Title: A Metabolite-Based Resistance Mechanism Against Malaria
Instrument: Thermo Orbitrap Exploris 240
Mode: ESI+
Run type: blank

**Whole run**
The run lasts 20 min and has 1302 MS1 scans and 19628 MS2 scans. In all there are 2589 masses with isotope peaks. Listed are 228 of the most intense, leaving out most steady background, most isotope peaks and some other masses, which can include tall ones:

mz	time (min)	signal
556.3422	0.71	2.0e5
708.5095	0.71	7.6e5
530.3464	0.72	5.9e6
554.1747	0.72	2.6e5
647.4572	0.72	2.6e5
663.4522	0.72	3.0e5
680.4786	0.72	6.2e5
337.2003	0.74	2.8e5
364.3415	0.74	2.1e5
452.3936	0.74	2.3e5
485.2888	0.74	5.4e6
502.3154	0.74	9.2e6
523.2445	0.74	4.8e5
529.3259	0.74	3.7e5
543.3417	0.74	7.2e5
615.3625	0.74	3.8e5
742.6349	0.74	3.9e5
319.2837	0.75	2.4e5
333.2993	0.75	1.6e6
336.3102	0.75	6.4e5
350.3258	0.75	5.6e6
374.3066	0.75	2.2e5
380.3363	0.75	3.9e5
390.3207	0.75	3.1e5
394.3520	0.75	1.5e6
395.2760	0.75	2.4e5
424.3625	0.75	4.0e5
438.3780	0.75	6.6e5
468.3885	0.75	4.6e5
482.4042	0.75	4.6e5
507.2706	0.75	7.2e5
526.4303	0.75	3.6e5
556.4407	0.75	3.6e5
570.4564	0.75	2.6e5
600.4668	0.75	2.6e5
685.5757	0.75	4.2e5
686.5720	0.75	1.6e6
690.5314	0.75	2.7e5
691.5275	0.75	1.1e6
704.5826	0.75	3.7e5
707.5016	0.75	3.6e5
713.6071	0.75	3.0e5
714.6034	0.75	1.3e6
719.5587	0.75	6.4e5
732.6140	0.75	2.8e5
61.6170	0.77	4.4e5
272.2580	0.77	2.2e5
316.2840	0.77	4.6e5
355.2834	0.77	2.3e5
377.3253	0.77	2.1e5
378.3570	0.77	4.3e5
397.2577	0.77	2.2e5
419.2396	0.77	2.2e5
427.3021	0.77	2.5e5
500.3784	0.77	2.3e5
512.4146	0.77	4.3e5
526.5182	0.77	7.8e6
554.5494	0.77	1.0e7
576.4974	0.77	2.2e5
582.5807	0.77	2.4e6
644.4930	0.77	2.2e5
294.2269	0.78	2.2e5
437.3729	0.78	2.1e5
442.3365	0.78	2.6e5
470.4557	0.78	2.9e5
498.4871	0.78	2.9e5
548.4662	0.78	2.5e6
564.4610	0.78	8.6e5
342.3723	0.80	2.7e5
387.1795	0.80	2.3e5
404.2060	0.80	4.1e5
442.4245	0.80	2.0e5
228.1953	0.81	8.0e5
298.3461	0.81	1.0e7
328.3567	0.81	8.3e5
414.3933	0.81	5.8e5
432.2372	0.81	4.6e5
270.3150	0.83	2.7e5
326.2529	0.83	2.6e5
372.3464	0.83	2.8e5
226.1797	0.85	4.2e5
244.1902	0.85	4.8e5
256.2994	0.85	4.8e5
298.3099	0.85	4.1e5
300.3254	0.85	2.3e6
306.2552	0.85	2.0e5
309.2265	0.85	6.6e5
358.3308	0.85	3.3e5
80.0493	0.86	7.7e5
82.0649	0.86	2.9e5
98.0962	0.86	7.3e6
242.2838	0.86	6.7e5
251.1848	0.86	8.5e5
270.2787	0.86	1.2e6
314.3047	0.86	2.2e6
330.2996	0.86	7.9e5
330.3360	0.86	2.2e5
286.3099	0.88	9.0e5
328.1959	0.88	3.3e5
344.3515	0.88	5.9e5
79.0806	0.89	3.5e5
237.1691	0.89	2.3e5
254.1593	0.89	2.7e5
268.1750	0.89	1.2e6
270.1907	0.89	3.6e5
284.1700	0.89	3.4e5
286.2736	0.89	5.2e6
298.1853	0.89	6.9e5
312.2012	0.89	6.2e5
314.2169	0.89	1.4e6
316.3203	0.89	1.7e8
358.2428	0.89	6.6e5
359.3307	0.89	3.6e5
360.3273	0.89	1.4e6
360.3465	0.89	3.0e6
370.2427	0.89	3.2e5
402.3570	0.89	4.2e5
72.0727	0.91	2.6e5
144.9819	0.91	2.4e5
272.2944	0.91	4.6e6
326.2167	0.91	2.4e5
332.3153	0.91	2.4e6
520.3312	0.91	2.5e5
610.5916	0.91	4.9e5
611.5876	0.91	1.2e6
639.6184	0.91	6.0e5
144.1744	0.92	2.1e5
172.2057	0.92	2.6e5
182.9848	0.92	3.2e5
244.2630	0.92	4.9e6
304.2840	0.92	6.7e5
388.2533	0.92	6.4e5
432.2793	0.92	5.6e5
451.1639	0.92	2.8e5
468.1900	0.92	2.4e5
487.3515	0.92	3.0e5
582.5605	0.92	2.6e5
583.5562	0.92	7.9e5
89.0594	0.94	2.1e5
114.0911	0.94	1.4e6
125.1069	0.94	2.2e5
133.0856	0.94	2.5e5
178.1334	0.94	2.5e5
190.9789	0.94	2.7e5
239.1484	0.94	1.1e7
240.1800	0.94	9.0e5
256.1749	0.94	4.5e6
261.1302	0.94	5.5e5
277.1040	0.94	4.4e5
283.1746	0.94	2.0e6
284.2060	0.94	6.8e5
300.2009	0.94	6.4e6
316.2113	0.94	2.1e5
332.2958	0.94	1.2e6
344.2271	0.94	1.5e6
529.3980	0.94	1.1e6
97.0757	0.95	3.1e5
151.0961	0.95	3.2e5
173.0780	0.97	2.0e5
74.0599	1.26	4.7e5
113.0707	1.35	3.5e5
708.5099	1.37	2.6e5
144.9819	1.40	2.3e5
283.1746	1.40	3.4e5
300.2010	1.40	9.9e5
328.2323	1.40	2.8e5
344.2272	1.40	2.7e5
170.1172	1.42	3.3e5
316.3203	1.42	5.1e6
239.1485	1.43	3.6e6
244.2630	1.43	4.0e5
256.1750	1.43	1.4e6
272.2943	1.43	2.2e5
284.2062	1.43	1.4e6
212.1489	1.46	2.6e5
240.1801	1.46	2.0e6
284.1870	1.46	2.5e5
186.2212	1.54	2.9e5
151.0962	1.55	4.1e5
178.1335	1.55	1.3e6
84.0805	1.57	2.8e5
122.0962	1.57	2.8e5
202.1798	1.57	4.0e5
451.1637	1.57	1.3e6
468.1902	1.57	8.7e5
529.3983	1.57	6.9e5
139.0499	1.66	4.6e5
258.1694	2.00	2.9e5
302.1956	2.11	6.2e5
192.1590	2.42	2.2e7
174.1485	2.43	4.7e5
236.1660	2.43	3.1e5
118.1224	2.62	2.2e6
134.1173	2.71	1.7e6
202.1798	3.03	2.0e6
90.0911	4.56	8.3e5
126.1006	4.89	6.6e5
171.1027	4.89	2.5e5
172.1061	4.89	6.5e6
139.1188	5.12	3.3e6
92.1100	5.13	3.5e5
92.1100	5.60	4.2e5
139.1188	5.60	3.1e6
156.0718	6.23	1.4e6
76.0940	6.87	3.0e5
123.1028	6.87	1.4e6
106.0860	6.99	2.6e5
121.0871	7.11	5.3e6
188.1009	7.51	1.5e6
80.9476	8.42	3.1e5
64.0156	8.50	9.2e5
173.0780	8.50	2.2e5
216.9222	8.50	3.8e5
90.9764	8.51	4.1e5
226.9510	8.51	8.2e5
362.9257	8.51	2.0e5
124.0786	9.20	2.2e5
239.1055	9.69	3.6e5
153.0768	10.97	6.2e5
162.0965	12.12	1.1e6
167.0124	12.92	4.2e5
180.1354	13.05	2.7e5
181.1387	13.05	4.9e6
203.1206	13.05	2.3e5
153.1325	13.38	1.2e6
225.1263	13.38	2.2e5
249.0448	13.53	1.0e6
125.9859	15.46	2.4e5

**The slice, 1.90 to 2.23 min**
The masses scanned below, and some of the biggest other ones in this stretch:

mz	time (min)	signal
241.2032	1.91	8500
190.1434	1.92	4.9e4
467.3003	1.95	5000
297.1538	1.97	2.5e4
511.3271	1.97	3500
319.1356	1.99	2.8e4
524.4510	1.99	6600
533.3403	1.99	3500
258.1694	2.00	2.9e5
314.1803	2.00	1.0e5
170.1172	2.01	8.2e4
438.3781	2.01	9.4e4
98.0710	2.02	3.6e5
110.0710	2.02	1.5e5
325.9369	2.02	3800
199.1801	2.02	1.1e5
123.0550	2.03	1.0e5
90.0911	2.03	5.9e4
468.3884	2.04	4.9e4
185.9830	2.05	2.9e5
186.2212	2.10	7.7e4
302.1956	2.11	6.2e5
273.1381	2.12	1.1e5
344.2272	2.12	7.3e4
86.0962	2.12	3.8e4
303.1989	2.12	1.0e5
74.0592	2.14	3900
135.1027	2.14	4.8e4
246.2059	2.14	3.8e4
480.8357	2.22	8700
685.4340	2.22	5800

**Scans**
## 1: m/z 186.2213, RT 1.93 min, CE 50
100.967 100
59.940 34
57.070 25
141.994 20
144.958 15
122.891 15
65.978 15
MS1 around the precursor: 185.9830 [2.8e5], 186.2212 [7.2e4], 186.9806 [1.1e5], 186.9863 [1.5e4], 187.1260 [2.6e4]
Best ion formula, uncertain: C12H28N+. Some main peaks are unassigned, so the spectrum may be mixed. The spectrum may be mixed.

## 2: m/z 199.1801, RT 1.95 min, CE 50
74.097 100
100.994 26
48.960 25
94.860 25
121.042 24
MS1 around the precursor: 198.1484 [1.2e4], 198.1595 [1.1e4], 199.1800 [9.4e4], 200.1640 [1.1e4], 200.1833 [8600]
Likely formula C11H22N2O ([M+H]+, ion C11H23N2O+). Class: Organic carbonic acids and derivatives. A better scan would help confirm this.
Candidates for C11H22N2O [M+H]+, with the chance of each: 3-cyclohexyl-1,1-diethylurea, CCN(CC)C(=O)NC1CCCCC1 (0.36); none of these (0.64)
Peak formulas, by exact mass: 74.097 C4H12N+

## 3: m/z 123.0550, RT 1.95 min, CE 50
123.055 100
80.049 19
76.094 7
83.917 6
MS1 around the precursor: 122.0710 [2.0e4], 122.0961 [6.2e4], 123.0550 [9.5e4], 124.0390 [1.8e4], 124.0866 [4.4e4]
Likely formula C6H6N2O ([M+H]+, ion C6H7N2O+).
Candidates for C6H6N2O [M+H]+, with the chance of each: Nicotinamide, NC(=O)c1cccnc1 (0.32); Isonicotinamide, NC(=O)c1ccncc1 (0.07); 4H-pyrrolo[1,2-e][1,2,5]oxadiazine, C1=NOc2cccn2C1 (0.05); none of these (0.56)
Peak formulas, by exact mass: 123.055 C6H7N2O+ (precursor); 80.049 C5H6N+

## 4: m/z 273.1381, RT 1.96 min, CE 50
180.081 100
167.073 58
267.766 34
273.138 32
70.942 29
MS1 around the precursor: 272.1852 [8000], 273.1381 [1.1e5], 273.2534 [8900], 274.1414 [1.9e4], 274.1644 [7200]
Best ion formula, uncertain: C19H17N2+.
Candidates for C19H16N2 [M+H]+, with the chance of each: N,N'-diphenylbenzenecarboximidamide, c1ccc(N=C(Nc2ccccc2)c2ccccc2)cc1 (0.14); none of these (0.86)
Peak formulas, by exact mass: 273.138 C19H17N2+ (precursor); 180.081 C13H10N+; 167.073 C12H9N+•

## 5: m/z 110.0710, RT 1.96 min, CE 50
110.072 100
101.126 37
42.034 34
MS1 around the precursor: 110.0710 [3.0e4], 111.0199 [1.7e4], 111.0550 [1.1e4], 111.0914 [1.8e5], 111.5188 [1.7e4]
The ion is C5H8N3+. A better scan would help confirm this.

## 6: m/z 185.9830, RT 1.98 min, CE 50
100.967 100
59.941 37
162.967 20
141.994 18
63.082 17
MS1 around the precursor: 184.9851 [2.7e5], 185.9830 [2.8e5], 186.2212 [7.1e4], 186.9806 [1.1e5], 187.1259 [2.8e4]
Reads as inorganic or metal-containing ion.

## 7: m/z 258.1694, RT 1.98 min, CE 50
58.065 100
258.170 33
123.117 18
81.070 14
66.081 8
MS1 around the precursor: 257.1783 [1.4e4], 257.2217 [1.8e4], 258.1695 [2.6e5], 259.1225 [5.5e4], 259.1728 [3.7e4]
Likely formula C13H23NO4 ([M+H]+, ion C13H24NO4+).
Candidates for C13H23NO4 [M+H]+, with the chance of each: 4-oxo-4-(2,2,6,6-tetramethylpiperidin-4-yl)oxybutanoic acid, CC1(C)CC(OC(=O)CCC(=O)O)CC(C)(C)N1 (0.39); COC(=O)CC(=O)OC1CC(C)(C)NC(C)(C)C1 (0.07); none of these (0.54)
Peak formulas, by exact mass: 258.170 C13H24NO4+ (precursor); 123.117 C9H15+; 81.070 C6H9+; 58.065 C3H8N+

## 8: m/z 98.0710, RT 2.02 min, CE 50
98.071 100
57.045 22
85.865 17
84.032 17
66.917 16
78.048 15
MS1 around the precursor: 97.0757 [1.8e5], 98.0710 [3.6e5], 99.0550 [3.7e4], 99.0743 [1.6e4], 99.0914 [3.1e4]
The ion is C4H8N3+. A better scan would help confirm this.

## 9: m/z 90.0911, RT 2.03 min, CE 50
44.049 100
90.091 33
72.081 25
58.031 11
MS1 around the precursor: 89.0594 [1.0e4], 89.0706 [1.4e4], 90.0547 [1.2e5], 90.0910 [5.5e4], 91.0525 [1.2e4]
Likely formula C4H11NO ([M+H]+, ion C4H12NO+). The spectrum may be mixed.
Candidates for C4H11NO [M+H]+, with the chance of each: Dimethylethanolamine, CN(C)CCO (0.30); 2-(ethylamino)ethanol, CCNCCO (0.05); none of these (0.65)
Peak formulas, by exact mass: 90.091 C4H12NO+ (precursor); 72.081 C4H10N+; 44.049 C2H6N+

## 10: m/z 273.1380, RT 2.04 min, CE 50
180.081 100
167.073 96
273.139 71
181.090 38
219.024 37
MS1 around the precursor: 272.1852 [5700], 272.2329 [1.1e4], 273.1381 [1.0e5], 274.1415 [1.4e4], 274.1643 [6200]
The ion is C19H17N2+. A better scan would help confirm this.
Candidates for C19H16N2 [M+H]+, with the chance of each: N,N'-diphenylbenzenecarboximidamide, c1ccc(N=C(Nc2ccccc2)c2ccccc2)cc1 (0.22); N-(benzhydrylideneamino)aniline, c1ccc(NN=C(c2ccccc2)c2ccccc2)cc1 (0.04); 1,3-diphenyl-2H-benzimidazole, c1ccc(N2CN(c3ccccc3)c3ccccc32)cc1 (0.03); none of these (0.71)
Peak formulas, by exact mass: 273.139 C19H17N2+ (precursor); 180.081 C13H10N+; 167.073 C12H9N+•

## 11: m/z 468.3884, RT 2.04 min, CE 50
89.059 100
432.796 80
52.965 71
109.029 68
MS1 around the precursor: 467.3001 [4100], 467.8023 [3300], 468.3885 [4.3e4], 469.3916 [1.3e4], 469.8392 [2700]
Best ion formula, uncertain: C24H54NO7+. A better scan would help confirm this.
Candidates for C24H50O7 [M+NH4]+, with the chance of each: Hexaethylene glycol monododecyl ether, CCCCCCCCCCCCOCCOCCOCCOCCOCCOCCO (0.17); none of these (0.83)
Peak formulas, by exact mass: 109.029 C6H5O2+

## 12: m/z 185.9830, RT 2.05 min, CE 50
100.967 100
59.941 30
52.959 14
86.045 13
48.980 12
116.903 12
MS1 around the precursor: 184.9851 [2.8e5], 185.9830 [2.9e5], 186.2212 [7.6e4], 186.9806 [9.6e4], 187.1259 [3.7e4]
Reads as inorganic or metal-containing ion.

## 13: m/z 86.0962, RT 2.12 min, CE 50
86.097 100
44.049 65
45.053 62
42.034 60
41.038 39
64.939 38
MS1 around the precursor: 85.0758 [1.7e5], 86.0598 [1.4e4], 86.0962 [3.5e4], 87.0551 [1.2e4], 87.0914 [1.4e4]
The ion is C5H12N+. Possibly formed in the source.
Peak formulas, by exact mass: 86.097 C5H12N+ (precursor); 44.049 C2H6N+; 42.034 C2H4N+; 41.038 C3H5+

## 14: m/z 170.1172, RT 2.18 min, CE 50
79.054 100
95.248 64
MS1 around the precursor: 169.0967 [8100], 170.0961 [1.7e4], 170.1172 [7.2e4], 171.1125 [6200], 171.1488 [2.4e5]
The ion is C9H16NO2+. A better scan would help confirm this.
Peak formulas, by exact mass: 79.054 C6H7+

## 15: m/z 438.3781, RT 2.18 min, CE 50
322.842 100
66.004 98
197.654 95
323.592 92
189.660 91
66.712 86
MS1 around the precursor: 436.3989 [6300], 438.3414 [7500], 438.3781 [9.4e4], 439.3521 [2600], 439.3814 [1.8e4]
Best ion formula, uncertain: C23H52NO6+. A better scan would help confirm this. Some main peaks are unassigned, so the spectrum may be mixed.

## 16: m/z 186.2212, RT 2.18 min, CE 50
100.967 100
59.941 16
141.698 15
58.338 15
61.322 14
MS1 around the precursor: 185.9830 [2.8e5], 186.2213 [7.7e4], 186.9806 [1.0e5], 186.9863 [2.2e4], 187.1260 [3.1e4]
Best ion formula, uncertain: C12H28N+. Some main peaks are unassigned, so the spectrum may be mixed. The spectrum may be mixed.

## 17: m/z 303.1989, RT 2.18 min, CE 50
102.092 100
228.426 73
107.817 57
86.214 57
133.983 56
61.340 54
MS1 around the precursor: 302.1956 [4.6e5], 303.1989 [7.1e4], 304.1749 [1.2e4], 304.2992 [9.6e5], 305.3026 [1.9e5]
The ion is C15H28NO5+. What was isolated is the M+1 isotope of that ion.

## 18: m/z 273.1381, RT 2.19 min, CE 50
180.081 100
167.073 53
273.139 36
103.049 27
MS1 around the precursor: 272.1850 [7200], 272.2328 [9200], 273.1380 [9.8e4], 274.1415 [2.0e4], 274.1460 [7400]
Best ion formula, uncertain: C19H17N2+.
Peak formulas, by exact mass: 273.139 C19H17N2+ (precursor); 180.081 C13H10N+; 167.073 C12H9N+•

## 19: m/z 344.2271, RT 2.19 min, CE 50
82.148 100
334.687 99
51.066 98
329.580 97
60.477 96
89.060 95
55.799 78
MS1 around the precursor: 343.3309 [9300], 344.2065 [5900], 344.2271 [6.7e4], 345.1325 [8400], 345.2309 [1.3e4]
Best ion formula, uncertain: C14H34NO8+. Some main peaks are unassigned, so the spectrum may be mixed.

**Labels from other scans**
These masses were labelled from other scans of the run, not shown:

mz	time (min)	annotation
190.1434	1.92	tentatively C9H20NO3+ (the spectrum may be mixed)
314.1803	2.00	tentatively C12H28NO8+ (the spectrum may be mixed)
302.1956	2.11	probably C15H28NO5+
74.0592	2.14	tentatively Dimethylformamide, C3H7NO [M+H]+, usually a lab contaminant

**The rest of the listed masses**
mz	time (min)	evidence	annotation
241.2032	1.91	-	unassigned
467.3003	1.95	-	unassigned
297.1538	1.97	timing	probably [M+H]+ of the molecule that gives 314.1803 (tentatively C12H24O8)
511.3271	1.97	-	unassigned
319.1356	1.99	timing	probably [M+Na]+ of the molecule that gives 314.1803 (tentatively C12H24O8)
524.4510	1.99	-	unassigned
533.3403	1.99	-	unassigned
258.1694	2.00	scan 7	probably C13H23NO4 [M+H]+
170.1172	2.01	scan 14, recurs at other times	probably C9H16NO2+ (perhaps background, or a peak's tail)
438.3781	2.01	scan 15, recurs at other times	tentatively C23H52NO6+ (the spectrum may be mixed) (perhaps background, or a peak's tail)
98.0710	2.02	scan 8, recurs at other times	probably C4H8N3+ (perhaps background, or a peak's tail)
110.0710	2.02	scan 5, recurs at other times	probably C5H8N3+ (perhaps background, or a peak's tail)
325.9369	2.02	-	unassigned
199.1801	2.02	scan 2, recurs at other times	probably C11H22N2O [M+H]+ (perhaps background, or a peak's tail)
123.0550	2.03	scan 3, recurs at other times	probably C6H6N2O [M+H]+ (perhaps background, or a peak's tail)
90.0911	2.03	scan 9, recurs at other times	probably C4H11NO [M+H]+ (the spectrum may be mixed) (perhaps background, or a peak's tail)
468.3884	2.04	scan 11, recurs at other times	tentatively C24H54NO7+ (perhaps background, or a peak's tail)
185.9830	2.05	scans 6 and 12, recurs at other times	probably an inorganic or metal-containing ion (perhaps background, or a peak's tail)
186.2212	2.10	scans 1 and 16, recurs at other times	tentatively C12H28N+ (the spectrum may be mixed) (perhaps background, or a peak's tail)
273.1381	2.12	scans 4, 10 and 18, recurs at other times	tentatively C19H17N2+ (perhaps background, or a peak's tail)
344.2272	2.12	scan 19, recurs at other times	tentatively C14H34NO8+ (the spectrum may be mixed) (perhaps background, or a peak's tail)
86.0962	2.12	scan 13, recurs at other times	C5H12N+ (perhaps background, or a peak's tail)
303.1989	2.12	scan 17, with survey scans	probably an isotope peak of 302.1956
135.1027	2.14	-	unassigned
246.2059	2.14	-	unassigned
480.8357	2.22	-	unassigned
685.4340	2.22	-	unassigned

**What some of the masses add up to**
- At 2.00 min, 3 masses probably come from one molecule, C12H24O8: 314.1803 [M+NH4]+, 297.1538 [M+H]+ and 319.1356 [M+Na]+.